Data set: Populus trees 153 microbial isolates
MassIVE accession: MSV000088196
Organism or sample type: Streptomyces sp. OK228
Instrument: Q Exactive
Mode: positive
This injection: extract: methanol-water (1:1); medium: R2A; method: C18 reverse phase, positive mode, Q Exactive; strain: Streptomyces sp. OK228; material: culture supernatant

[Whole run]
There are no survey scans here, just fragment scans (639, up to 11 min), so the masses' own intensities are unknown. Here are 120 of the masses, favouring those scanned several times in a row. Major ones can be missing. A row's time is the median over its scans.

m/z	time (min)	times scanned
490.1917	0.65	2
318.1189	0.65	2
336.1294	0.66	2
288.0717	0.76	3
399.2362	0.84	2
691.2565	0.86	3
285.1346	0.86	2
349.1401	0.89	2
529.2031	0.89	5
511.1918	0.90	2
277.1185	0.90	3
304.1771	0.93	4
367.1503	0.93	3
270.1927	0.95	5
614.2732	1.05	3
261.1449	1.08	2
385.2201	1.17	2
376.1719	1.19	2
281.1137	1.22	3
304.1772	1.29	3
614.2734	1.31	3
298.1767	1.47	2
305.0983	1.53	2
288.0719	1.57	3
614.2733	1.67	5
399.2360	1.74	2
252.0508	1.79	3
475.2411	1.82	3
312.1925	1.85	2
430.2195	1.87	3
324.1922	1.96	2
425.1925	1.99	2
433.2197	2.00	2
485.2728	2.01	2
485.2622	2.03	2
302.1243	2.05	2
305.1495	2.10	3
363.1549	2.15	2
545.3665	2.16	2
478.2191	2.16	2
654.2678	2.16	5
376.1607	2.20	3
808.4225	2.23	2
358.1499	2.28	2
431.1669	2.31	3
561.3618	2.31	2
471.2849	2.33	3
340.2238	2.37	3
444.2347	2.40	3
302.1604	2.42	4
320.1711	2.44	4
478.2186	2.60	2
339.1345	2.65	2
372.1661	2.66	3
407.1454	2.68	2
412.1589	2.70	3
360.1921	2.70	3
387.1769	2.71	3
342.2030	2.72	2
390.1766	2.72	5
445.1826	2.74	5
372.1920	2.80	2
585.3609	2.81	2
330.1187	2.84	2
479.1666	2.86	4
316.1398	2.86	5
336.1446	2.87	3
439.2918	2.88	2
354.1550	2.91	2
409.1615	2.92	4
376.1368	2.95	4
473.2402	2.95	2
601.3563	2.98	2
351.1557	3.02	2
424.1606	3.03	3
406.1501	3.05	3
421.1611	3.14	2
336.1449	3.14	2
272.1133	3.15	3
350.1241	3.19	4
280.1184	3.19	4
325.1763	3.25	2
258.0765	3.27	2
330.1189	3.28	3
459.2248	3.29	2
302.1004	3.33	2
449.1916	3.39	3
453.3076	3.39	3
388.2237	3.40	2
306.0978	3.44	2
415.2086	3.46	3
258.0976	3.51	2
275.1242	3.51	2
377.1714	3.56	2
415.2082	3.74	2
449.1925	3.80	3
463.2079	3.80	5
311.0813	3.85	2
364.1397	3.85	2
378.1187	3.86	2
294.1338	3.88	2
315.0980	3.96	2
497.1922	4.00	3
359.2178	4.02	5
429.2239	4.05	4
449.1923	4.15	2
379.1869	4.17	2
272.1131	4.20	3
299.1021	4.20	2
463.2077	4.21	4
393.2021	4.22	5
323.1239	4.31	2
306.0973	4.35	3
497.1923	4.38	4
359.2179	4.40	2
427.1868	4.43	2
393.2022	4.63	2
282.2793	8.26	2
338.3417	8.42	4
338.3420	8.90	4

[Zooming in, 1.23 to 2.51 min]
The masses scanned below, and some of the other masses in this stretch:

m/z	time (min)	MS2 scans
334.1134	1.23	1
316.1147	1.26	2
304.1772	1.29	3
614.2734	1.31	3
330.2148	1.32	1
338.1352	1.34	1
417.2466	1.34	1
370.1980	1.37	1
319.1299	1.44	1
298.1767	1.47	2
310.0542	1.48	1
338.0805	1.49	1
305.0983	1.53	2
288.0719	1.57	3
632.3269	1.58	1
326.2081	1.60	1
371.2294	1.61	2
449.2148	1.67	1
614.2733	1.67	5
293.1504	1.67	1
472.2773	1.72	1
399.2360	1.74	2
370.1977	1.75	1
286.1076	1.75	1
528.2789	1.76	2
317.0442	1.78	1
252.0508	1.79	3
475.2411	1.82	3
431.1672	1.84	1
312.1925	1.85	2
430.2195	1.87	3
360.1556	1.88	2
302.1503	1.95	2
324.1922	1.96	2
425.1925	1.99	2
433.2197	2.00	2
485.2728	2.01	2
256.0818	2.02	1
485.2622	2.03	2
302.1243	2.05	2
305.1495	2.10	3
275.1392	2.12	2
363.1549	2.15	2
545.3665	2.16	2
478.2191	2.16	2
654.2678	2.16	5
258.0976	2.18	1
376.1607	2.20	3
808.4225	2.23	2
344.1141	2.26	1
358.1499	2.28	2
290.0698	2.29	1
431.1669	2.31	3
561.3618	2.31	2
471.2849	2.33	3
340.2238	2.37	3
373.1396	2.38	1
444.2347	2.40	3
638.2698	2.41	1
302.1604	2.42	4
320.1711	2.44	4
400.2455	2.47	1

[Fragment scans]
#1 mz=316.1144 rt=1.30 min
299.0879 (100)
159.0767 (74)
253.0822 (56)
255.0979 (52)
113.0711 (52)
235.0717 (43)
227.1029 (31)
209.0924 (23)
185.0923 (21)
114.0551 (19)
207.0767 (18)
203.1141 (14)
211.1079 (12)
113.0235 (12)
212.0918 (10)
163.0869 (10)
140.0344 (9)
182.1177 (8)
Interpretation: Likely formula C12H17N3O7 ([M+H]+, ion C12H18N3O7+). Likely class: Carboxylic acids and derivatives.
Assigned peaks: 299.0879: C12H15N2O7+; 255.0979: C11H15N2O5+; 253.0822: C11H13N2O5+; 235.0717: C11H11N2O4+; 227.1029: C10H15N2O4+; 212.0918: C10H14NO4+; 211.1079: C10H15N2O3+; 209.0924: C10H13N2O3+; 207.0767: C10H11N2O3+; 185.0923: C8H13N2O3+; 182.1177: C10H16NO2+; 163.0869: C9H11N2O+; 159.0767: C6H11N2O3+; 140.0344: C6H6NO3+; 114.0551: C5H8NO2+; 113.0711: C5H9N2O+; 113.0235: C5H5O3+

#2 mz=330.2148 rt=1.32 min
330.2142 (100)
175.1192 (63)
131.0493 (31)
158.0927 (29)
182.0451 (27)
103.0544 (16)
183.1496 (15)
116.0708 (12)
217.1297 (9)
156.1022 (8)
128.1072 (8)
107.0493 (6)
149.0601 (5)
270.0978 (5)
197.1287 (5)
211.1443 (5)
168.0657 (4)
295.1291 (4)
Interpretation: Likely formula C14H27N5O4 ([M+H]+, ion C14H28N5O4+). A better scan would help confirm this.
Assigned peaks: 330.2142: precursor; 217.1297: C8H17N4O3+; 211.1443: C11H19N2O2+; 197.1287: C10H17N2O2+; 183.1496: C10H19N2O+; 175.1192: C6H15N4O2+; 168.0657: C8H10NO3+; 158.0927: C6H12N3O2+; 156.1022: C8H14NO2+; 149.0601: C9H9O2+; 131.0493: C9H7O+; 128.1072: C7H14NO+; 116.0708: C5H10NO2+; 107.0493: C7H7O+; 103.0544: C8H7+

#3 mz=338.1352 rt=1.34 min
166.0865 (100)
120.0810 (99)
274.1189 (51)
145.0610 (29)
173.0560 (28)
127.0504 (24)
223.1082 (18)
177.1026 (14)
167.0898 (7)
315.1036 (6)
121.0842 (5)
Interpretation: [M+H]+ of C15H19N3O6; a weak lead is Asp-Gly-Phe, NC(CC(=O)O)C(=O)NCC(=O)NC(Cc1ccccc1)C(=O)O or something close to it.
Assigned peaks: 274.1189: C14H16N3O3+; 223.1082: C11H15N2O3+; 177.1026: C10H13N2O+; 173.0560: C6H9N2O4+; 166.0865: C9H12NO2+; 145.0610: C5H9N2O3+; 127.0504: C5H7N2O2+; 120.0810: C8H10N+

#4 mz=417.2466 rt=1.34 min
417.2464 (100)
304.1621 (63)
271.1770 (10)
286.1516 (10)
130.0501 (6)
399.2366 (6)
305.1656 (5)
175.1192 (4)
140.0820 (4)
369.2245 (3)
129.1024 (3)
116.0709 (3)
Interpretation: Ion formula probably C17H33N6O6+.
Assigned peaks: 417.2464: precursor; 399.2366: C17H31N6O5+; 369.2245: C16H29N6O4+; 304.1621: C11H22N5O5+; 286.1516: C11H20N5O4+; 271.1770: C12H23N4O3+; 175.1192: C6H15N4O2+; 140.0820: C6H10N3O+; 130.0501: C5H8NO3+; 129.1024: C6H13N2O+; 116.0709: C5H10NO2+

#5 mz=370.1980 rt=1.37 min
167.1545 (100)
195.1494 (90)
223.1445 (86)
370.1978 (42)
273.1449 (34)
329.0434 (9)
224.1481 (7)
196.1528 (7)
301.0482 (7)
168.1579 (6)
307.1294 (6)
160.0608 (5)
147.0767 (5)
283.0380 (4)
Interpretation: Likely formula C17H27N3O6 ([M+H]+, ion C17H28N3O6+).
Assigned peaks: 370.1978: precursor; 307.1294: C15H19N2O5+; 273.1449: C12H21N2O5+; 223.1445: C12H19N2O2+; 195.1494: C11H19N2O+; 167.1545: C10H19N2+; 160.0608: C6H10NO4+; 147.0767: C5H11N2O3+

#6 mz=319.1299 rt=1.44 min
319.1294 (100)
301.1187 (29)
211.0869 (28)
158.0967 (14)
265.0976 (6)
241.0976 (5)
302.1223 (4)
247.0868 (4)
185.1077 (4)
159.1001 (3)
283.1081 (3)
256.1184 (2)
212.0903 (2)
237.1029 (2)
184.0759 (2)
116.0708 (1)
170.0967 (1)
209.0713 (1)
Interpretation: Ion formula probably C16H19N2O5+.
Assigned peaks: 319.1294: precursor; 301.1187: C16H17N2O4+; 283.1081: C16H15N2O3+; 265.0976: C16H13N2O2+; 247.0868: C16H11N2O+; 241.0976: C14H13N2O2+; 237.1029: C15H13N2O+; 211.0869: C13H11N2O+; 209.0713: C13H9N2O+; 185.1077: C12H13N2+; 184.0759: C12H10NO+; 170.0967: C12H12N+; 158.0967: C11H12N+; 116.0708: C5H10NO2+

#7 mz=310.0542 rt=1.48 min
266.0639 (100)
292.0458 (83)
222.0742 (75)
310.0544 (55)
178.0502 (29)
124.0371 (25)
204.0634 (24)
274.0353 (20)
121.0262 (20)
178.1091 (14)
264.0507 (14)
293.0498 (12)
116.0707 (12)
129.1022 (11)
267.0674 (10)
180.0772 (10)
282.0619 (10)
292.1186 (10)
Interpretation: Likely formula C11H13NO8 ([M+Na]+, ion C11H13NNaO8+).
Assigned peaks: 310.0544: precursor; 266.0639: C10H13NNaO6+; 222.0742: C9H13NNaO4+; 204.0634: C9H11NNaO3+; 178.0502: C9H8NO3+; 124.0371: C4H7NNaO2+; 121.0262: C5H6NaO2+; 116.0707: C5H10NO2+

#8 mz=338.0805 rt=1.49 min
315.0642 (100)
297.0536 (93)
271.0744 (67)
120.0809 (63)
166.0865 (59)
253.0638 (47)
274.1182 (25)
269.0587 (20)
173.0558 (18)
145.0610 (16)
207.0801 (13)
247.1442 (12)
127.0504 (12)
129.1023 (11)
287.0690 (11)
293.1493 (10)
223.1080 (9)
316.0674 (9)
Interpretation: Fragments with one fitting formula: 173.0558 C6H9N2O4+, 145.0610 C5H9N2O3+, 129.1023 C6H13N2O+, 127.0504 C5H7N2O2+, 120.0809 C8H10N+. Commonly read as 120.0809 (phenylalanine immonium), though other structures fit.

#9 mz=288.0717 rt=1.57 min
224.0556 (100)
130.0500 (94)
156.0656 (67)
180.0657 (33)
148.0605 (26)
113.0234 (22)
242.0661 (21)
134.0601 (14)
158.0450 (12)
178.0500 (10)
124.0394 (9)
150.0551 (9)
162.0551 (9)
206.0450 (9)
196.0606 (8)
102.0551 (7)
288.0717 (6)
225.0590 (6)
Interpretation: The ion is C11H14NO8+.
Assigned peaks: 288.0717: precursor; 242.0661: C10H12NO6+; 224.0556: C10H10NO5+; 206.0450: C10H8NO4+; 196.0606: C9H10NO4+; 180.0657: C9H10NO3+; 178.0500: C9H8NO3+; 162.0551: C9H8NO2+; 158.0450: C6H8NO4+; 156.0656: C7H10NO3+; 150.0551: C8H8NO2+; 148.0605: C5H10NO4+; 134.0601: C8H8NO+; 130.0500: C5H8NO3+; 124.0394: C6H6NO2+; 113.0234: C5H5O3+; 102.0551: C4H8NO2+

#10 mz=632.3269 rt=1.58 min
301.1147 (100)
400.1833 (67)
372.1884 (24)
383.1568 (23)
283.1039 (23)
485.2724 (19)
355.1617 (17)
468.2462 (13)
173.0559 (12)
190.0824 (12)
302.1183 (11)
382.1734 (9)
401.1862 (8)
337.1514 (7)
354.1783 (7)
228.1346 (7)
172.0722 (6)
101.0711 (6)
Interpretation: Likely formula C26H45N7O11 ([M+H]+, ion C26H46N7O11+).
Assigned peaks: 383.1568: C16H23N4O7+; 382.1734: C16H24N5O6+; 372.1884: C15H26N5O6+; 355.1617: C15H23N4O6+; 354.1783: C15H24N5O5+; 337.1514: C15H21N4O5+; 301.1147: C11H17N4O6+; 283.1039: C11H15N4O5+; 228.1346: C10H18N3O3+; 190.0824: C6H12N3O4+; 173.0559: C6H9N2O4+; 172.0722: C6H10N3O3+; 101.0711: C4H9N2O+

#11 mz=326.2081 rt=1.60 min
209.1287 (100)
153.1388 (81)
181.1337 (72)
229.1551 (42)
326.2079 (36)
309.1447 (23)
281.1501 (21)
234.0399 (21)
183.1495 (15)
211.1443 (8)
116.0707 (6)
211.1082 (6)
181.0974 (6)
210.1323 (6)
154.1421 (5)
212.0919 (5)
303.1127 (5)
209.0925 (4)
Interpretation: Likely formula C16H27N3O4 ([M+H]+, ion C16H28N3O4+).
Assigned peaks: 326.2079: precursor; 281.1501: C14H21N2O4+; 229.1551: C11H21N2O3+; 212.0919: C10H14NO4+; 211.1443: C11H19N2O2+; 211.1082: C10H15N2O3+; 209.1287: C11H17N2O2+; 209.0925: C10H13N2O3+; 183.1495: C10H19N2O+; 181.1337: C10H17N2O+; 181.0974: C9H13N2O2+; 153.1388: C9H17N2+; 116.0707: C5H10NO2+

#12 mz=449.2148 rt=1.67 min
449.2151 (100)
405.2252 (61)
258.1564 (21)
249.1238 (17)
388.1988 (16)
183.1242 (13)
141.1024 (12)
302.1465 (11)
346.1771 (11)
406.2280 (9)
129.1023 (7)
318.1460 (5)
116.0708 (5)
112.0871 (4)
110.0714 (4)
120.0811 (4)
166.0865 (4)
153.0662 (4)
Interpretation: Likely formula C20H28N6O6 ([M+H]+, ion C20H29N6O6+).
Assigned peaks: 449.2151: precursor; 405.2252: C19H29N6O4+; 388.1988: C19H26N5O4+; 346.1771: C18H24N3O4+; 318.1460: C16H20N3O4+; 302.1465: C11H20N5O5+; 258.1564: C10H20N5O3+; 249.1238: C13H17N2O3+; 183.1242: C8H15N4O+; 166.0865: C9H12NO2+; 153.0662: C7H9N2O2+; 141.1024: C7H13N2O+; 129.1023: C6H13N2O+; 120.0811: C8H10N+; 116.0708: C5H10NO2+; 112.0871: C5H10N3+; 110.0714: C5H8N3+

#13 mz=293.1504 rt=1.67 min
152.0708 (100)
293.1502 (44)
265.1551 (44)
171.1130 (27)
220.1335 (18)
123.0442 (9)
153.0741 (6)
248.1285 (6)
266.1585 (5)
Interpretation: Likely formula C15H20N2O4 ([M+H]+, ion C15H21N2O4+).
Ranked candidates for C15H20N2O4 [M+H]+: CC(C)CC1NC(=O)C(Cc2ccc(O)c(O)c2)NC1=O (in silico) 21%; other 79%
Assigned peaks: 293.1502: precursor; 265.1551: C14H21N2O3+; 248.1285: C14H18NO3+; 220.1335: C13H18NO2+; 171.1130: C8H15N2O2+; 152.0708: C8H10NO2+; 123.0442: C7H7O2+

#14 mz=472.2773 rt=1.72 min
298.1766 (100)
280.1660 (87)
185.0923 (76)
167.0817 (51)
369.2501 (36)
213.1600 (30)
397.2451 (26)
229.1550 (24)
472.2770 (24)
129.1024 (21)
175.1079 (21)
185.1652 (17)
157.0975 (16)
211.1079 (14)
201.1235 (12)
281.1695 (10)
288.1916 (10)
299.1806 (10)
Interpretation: Likely formula C21H37N5O7 ([M+H]+, ion C21H38N5O7+).
Assigned peaks: 472.2770: precursor; 397.2451: C19H33N4O5+; 369.2501: C18H33N4O4+; 298.1766: C14H24N3O4+; 288.1916: C13H26N3O4+; 280.1660: C14H22N3O3+; 229.1550: C11H21N2O3+; 213.1600: C11H21N2O2+; 211.1079: C10H15N2O3+; 201.1235: C9H17N2O3+; 185.1652: C10H21N2O+; 185.0923: C8H13N2O3+; 175.1079: C7H15N2O3+; 167.0817: C8H11N2O2+; 157.0975: C7H13N2O2+; 129.1024: C6H13N2O+

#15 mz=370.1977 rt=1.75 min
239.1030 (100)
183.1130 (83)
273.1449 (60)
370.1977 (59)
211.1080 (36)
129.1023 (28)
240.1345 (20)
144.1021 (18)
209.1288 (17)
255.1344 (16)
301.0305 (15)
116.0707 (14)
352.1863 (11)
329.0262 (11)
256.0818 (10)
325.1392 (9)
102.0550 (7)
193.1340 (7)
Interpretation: Likely formula C17H27N3O6 ([M+H]+, ion C17H28N3O6+).
Assigned peaks: 370.1977: precursor; 352.1863: C17H26N3O5+; 325.1392: C15H21N2O6+; 273.1449: C12H21N2O5+; 256.0818: C11H14NO6+; 255.1344: C12H19N2O4+; 240.1345: C11H18N3O3+; 239.1030: C11H15N2O4+; 211.1080: C10H15N2O3+; 209.1288: C11H17N2O2+; 193.1340: C11H17N2O+; 183.1130: C9H15N2O2+; 144.1021: C7H14NO2+; 129.1023: C6H13N2O+; 116.0707: C5H10NO2+; 102.0550: C4H8NO2+

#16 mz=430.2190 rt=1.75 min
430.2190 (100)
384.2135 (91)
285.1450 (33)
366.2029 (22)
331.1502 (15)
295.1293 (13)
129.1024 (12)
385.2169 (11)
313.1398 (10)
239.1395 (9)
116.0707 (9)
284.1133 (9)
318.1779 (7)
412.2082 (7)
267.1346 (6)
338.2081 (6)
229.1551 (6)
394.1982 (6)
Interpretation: Likely formula C19H31N3O8 ([M+H]+, ion C19H32N3O8+). Likely class: Carboxylic acids and derivatives.
Assigned peaks: 430.2190: precursor; 412.2082: C19H30N3O7+; 394.1982: C19H28N3O6+; 384.2135: C18H30N3O6+; 366.2029: C18H28N3O5+; 338.2081: C17H28N3O4+; 331.1502: C14H23N2O7+; 313.1398: C14H21N2O6+; 295.1293: C14H19N2O5+; 285.1450: C13H21N2O5+; 284.1133: C13H18NO6+; 267.1346: C13H19N2O4+; 239.1395: C12H19N2O3+; 229.1551: C11H21N2O3+; 129.1024: C6H13N2O+; 116.0707: C5H10NO2+

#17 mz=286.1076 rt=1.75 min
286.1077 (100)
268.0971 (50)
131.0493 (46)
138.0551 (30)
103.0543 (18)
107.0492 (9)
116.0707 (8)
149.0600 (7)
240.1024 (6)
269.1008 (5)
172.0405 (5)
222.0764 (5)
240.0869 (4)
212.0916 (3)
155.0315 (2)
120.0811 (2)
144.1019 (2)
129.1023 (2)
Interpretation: Likely formula C16H15NO4 ([M+H]+, ion C16H16NO4+).
Assigned peaks: 286.1077: precursor; 268.0971: C16H14NO3+; 240.1024: C15H14NO2+; 222.0764: C11H12NO4+; 149.0600: C9H9O2+; 138.0551: C7H8NO2+; 131.0493: C9H7O+; 120.0811: C8H10N+; 116.0707: C5H10NO2+; 107.0492: C7H7O+; 103.0543: C8H7+

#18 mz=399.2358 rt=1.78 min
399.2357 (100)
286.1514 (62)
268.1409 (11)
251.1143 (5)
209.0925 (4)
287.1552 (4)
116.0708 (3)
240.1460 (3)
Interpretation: Likely formula C17H30N6O5 ([M+H]+, ion C17H31N6O5+).
Assigned peaks: 399.2357: precursor; 286.1514: C11H20N5O4+; 268.1409: C11H18N5O3+; 251.1143: C11H15N4O3+; 240.1460: C10H18N5O2+; 209.0925: C10H13N2O3+; 116.0708: C5H10NO2+

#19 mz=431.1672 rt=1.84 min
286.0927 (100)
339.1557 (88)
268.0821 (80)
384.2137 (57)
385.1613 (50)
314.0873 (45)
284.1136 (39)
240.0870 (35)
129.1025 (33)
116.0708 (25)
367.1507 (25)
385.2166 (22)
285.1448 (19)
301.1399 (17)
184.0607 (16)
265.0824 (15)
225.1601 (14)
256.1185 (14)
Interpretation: Ion formula probably C18H27N2O10+. A better scan would help confirm this.
Assigned peaks: 385.1613: C17H25N2O8+; 367.1507: C17H23N2O7+; 339.1557: C16H23N2O6+; 314.0873: C13H16NO8+; 301.1399: C13H21N2O6+; 286.0927: C12H16NO7+; 285.1448: C13H21N2O5+; 284.1136: C13H18NO6+; 268.0821: C12H14NO6+; 265.0824: C12H13N2O5+; 256.1185: C12H18NO5+; 240.0870: C11H14NO5+; 225.1601: C12H21N2O2+; 184.0607: C8H10NO4+; 129.1025: C6H13N2O+; 116.0708: C5H10NO2+

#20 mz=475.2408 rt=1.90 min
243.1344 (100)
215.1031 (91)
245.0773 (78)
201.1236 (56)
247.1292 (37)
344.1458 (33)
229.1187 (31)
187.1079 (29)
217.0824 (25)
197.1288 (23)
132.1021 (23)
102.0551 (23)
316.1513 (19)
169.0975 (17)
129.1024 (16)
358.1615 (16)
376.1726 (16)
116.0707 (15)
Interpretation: Likely formula C20H34N4O9 ([M+H]+, ion C20H35N4O9+). Likely class: Polypeptides.
Assigned peaks: 376.1726: C15H26N3O8+; 358.1615: C15H24N3O7+; 344.1458: C14H22N3O7+; 316.1513: C13H22N3O6+; 247.1292: C10H19N2O5+; 245.0773: C9H13N2O6+; 243.1344: C11H19N2O4+; 229.1187: C10H17N2O4+; 217.0824: C8H13N2O5+; 215.1031: C9H15N2O4+; 201.1236: C9H17N2O3+; 197.1288: C10H17N2O2+; 187.1079: C8H15N2O3+; 169.0975: C8H13N2O2+; 132.1021: C6H14NO2+; 129.1024: C6H13N2O+; 116.0707: C5H10NO2+; 102.0551: C4H8NO2+

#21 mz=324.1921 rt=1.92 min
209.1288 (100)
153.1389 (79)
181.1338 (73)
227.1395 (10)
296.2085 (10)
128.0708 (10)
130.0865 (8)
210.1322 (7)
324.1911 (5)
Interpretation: Likely formula C16H25N3O4 ([M+H]+, ion C16H26N3O4+). Likely class: Carboxylic acids and derivatives.
Assigned peaks: 324.1911: precursor; 227.1395: C11H19N2O3+; 209.1288: C11H17N2O2+; 181.1338: C10H17N2O+; 153.1389: C9H17N2+; 130.0865: C6H12NO2+; 128.0708: C6H10NO2+

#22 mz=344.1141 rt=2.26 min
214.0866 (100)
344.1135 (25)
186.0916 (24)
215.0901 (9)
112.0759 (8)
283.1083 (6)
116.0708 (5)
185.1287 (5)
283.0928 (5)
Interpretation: Fragments with one fitting formula: 116.0708 C5H10NO2+, 112.0759 C6H10NO+.

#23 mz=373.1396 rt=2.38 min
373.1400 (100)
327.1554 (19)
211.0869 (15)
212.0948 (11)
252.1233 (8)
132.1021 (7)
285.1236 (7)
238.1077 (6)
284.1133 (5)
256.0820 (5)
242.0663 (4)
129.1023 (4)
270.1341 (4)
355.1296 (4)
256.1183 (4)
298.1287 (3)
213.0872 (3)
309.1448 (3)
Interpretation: Neutral losses: H2O to 355.1296, C6H10O5 to 211.0869. Fragments with one fitting formula: 132.1021 C6H14NO2+, 129.1023 C6H13N2O+.

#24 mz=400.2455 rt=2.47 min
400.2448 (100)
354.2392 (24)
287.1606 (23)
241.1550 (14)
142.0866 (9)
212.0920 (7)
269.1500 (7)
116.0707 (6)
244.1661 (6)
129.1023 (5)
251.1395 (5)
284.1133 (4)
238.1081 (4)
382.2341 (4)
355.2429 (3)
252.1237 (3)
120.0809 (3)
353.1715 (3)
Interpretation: Likely formula C19H33N3O6 ([M+H]+, ion C19H34N3O6+). A better scan would help confirm this.
Assigned peaks: 400.2448: precursor; 382.2341: C19H32N3O5+; 354.2392: C18H32N3O4+; 287.1606: C13H23N2O5+; 284.1133: C13H18NO6+; 269.1500: C13H21N2O4+; 252.1237: C13H18NO4+; 251.1395: C13H19N2O3+; 244.1661: C11H22N3O3+; 241.1550: C12H21N2O3+; 238.1081: C12H16NO4+; 212.0920: C10H14NO4+; 142.0866: C7H12NO2+; 129.1023: C6H13N2O+; 120.0809: C8H10N+; 116.0707: C5H10NO2+

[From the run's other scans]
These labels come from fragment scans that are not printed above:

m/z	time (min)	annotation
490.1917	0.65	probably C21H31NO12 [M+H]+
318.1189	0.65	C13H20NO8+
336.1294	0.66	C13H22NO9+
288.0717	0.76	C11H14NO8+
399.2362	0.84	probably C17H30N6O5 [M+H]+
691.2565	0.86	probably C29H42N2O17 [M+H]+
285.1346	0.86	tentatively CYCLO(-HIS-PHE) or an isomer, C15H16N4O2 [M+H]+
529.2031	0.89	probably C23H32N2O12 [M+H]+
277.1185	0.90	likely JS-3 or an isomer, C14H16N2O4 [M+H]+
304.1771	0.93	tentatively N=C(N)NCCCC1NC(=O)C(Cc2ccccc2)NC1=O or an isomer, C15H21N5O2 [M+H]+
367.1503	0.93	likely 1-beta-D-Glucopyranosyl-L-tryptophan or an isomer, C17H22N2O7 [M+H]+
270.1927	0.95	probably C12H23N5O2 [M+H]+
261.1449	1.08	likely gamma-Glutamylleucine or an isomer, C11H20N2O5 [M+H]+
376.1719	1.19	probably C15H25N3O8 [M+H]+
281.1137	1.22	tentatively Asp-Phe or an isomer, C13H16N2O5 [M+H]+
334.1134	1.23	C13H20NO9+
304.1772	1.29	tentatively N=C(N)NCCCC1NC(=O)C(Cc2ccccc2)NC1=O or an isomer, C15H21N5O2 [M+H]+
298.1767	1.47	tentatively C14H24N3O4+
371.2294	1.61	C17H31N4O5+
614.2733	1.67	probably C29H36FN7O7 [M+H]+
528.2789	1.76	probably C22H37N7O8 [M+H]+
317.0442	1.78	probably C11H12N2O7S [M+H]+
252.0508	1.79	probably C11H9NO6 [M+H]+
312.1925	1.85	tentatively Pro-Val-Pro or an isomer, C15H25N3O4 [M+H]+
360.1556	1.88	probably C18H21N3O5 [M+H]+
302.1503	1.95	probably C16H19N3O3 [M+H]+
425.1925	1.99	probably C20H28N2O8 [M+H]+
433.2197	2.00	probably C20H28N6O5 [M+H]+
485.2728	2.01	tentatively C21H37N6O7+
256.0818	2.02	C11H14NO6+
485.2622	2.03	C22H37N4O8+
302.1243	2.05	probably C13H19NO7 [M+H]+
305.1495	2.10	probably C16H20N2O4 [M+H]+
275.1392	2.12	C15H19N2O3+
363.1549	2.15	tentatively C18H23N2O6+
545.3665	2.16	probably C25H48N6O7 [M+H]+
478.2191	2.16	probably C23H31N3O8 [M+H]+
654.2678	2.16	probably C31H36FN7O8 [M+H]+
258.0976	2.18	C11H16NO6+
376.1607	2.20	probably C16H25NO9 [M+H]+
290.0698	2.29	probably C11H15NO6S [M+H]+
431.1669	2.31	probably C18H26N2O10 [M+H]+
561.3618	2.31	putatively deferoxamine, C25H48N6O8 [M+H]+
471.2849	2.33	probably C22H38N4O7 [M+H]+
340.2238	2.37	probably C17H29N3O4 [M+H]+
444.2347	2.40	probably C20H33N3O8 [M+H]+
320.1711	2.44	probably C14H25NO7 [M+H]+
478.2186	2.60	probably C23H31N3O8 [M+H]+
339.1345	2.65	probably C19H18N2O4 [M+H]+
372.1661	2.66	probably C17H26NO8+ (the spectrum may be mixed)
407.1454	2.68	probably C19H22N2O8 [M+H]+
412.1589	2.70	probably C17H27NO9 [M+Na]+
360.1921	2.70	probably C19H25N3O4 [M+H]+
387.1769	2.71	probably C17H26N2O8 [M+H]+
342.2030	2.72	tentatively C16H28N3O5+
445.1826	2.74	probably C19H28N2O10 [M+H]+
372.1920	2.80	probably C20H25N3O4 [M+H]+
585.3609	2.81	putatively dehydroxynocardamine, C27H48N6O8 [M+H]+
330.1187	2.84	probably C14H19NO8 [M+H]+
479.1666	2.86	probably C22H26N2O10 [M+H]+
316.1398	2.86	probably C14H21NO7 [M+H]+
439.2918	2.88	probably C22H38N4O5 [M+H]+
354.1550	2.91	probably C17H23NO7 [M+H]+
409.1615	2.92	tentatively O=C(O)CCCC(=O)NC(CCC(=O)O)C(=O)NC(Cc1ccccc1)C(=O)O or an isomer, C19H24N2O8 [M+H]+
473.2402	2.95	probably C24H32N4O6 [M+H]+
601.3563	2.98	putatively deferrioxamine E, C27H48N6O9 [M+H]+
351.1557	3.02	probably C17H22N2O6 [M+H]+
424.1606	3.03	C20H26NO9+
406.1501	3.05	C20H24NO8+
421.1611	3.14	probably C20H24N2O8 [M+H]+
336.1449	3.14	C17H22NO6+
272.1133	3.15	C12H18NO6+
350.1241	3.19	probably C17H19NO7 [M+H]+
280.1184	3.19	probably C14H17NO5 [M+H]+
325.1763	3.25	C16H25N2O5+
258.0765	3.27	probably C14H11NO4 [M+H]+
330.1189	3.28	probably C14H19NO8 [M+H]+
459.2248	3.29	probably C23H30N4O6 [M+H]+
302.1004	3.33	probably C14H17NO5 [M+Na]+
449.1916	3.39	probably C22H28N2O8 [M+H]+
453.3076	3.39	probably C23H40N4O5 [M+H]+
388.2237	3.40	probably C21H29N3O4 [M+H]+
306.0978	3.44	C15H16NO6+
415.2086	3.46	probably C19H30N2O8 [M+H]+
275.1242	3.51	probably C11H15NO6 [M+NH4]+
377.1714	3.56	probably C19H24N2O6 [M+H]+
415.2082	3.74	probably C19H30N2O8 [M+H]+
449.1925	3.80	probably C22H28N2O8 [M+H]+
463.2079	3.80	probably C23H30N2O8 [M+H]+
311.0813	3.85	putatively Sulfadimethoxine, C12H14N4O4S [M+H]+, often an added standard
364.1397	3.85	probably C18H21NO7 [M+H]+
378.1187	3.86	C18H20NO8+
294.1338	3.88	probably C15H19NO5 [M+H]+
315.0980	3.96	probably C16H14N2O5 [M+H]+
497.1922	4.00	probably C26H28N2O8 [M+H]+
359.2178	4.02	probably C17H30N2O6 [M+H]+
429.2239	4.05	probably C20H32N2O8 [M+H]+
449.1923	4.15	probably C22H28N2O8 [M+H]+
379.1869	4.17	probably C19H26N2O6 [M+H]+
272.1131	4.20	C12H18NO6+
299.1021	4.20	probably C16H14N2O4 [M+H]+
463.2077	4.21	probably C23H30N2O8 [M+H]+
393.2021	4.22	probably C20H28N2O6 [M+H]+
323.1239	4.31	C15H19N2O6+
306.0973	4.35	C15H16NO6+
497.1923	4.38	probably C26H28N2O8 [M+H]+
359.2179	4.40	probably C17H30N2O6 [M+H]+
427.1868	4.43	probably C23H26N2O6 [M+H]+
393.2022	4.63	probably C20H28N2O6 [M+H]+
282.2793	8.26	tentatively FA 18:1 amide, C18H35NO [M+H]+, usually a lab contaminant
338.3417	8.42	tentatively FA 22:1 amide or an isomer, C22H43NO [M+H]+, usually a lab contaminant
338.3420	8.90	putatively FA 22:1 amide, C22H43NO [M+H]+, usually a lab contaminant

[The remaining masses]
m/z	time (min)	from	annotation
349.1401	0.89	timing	probably [M+H-H2O]+ of the molecule that gives 367.1503 (likely 1-beta-D-Glucopyranosyl-L-tryptophan or an isomer)
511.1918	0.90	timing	probably [M+H-H2O]+ of the molecule that gives 529.2031 (C23H32N2O12)
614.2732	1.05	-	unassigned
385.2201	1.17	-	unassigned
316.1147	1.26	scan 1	probably C12H17N3O7 [M+H]+
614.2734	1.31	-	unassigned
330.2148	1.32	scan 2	probably C14H27N5O4 [M+H]+
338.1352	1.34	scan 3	tentatively Asp-Gly-Phe or an isomer, C15H19N3O6 [M+H]+
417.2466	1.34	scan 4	tentatively C17H33N6O6+
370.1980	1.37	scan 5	probably C17H27N3O6 [M+H]+
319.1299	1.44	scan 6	tentatively C16H19N2O5+
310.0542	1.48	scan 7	probably C11H13NO8 [M+Na]+
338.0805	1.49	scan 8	unassigned
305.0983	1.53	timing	probably [M+NH4]+ of the molecule that gives 310.0542 (C11H13NO8)
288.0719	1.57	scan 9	C11H14NO8+
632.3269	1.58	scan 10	probably C26H45N7O11 [M+H]+
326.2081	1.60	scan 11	probably C16H27N3O4 [M+H]+
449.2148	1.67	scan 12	probably C20H28N6O6 [M+H]+
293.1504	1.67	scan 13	probably C15H20N2O4 [M+H]+
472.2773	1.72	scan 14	probably C21H37N5O7 [M+H]+
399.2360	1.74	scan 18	probably C17H30N6O5 [M+H]+
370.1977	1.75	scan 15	probably C17H27N3O6 [M+H]+
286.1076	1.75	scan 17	probably C16H15NO4 [M+H]+
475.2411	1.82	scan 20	probably C20H34N4O9 [M+H]+
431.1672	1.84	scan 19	tentatively C18H27N2O10+
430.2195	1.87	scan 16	probably C19H31N3O8 [M+H]+
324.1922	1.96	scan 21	probably C16H25N3O4 [M+H]+
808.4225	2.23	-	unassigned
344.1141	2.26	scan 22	unassigned
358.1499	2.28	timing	probably [M+H-H2O]+ of the molecule that gives 376.1607 (C16H25NO9)
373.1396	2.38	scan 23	unassigned
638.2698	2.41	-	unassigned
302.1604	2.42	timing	probably [M+H-H2O]+ of the molecule that gives 320.1711 (C14H25NO7)
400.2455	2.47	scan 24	probably C19H33N3O6 [M+H]+
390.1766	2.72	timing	probably [M+H]+ of the molecule that gives 412.1589 (C17H27NO9)
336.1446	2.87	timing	probably [M+H-H2O]+ of the molecule that gives 354.1550 (C17H23NO7)
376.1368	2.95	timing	probably [M+Na]+ of the molecule that gives 354.1550 (C17H23NO7)
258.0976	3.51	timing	probably [M+H]+ of the molecule that gives 275.1242 (C11H15NO6)

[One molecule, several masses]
- At 0.89 min, 2 masses probably come from one molecule, C23H32N2O12: 529.2031 [M+H]+ and 511.1918 [M+H-H2O]+.
- At 0.93 min, 2 masses probably come from one molecule, likely 1-beta-D-Glucopyranosyl-L-tryptophan or an isomer (C17H22N2O7): 367.1503 [M+H]+ and 349.1401 [M+H-H2O]+.
- At 1.48 min, 2 masses probably come from one molecule, C11H13NO8: 310.0542 [M+Na]+ and 305.0983 [M+NH4]+.
- At 2.20 min, 2 masses probably come from one molecule, C16H25NO9: 376.1607 [M+H]+ and 358.1499 [M+H-H2O]+.
- At 2.44 min, 2 masses probably come from one molecule, C14H25NO7: 320.1711 [M+H]+ and 302.1604 [M+H-H2O]+.
- At 2.70 min, 2 masses probably come from one molecule, C17H27NO9: 412.1589 [M+Na]+ and 390.1766 [M+H]+.
- At 2.91 min, 3 masses probably come from one molecule, C17H23NO7: 354.1550 [M+H]+, 376.1368 [M+Na]+ and 336.1446 [M+H-H2O]+.
- At 3.51 min, 2 masses probably come from one molecule, C11H15NO6: 275.1242 [M+NH4]+ and 258.0976 [M+H]+.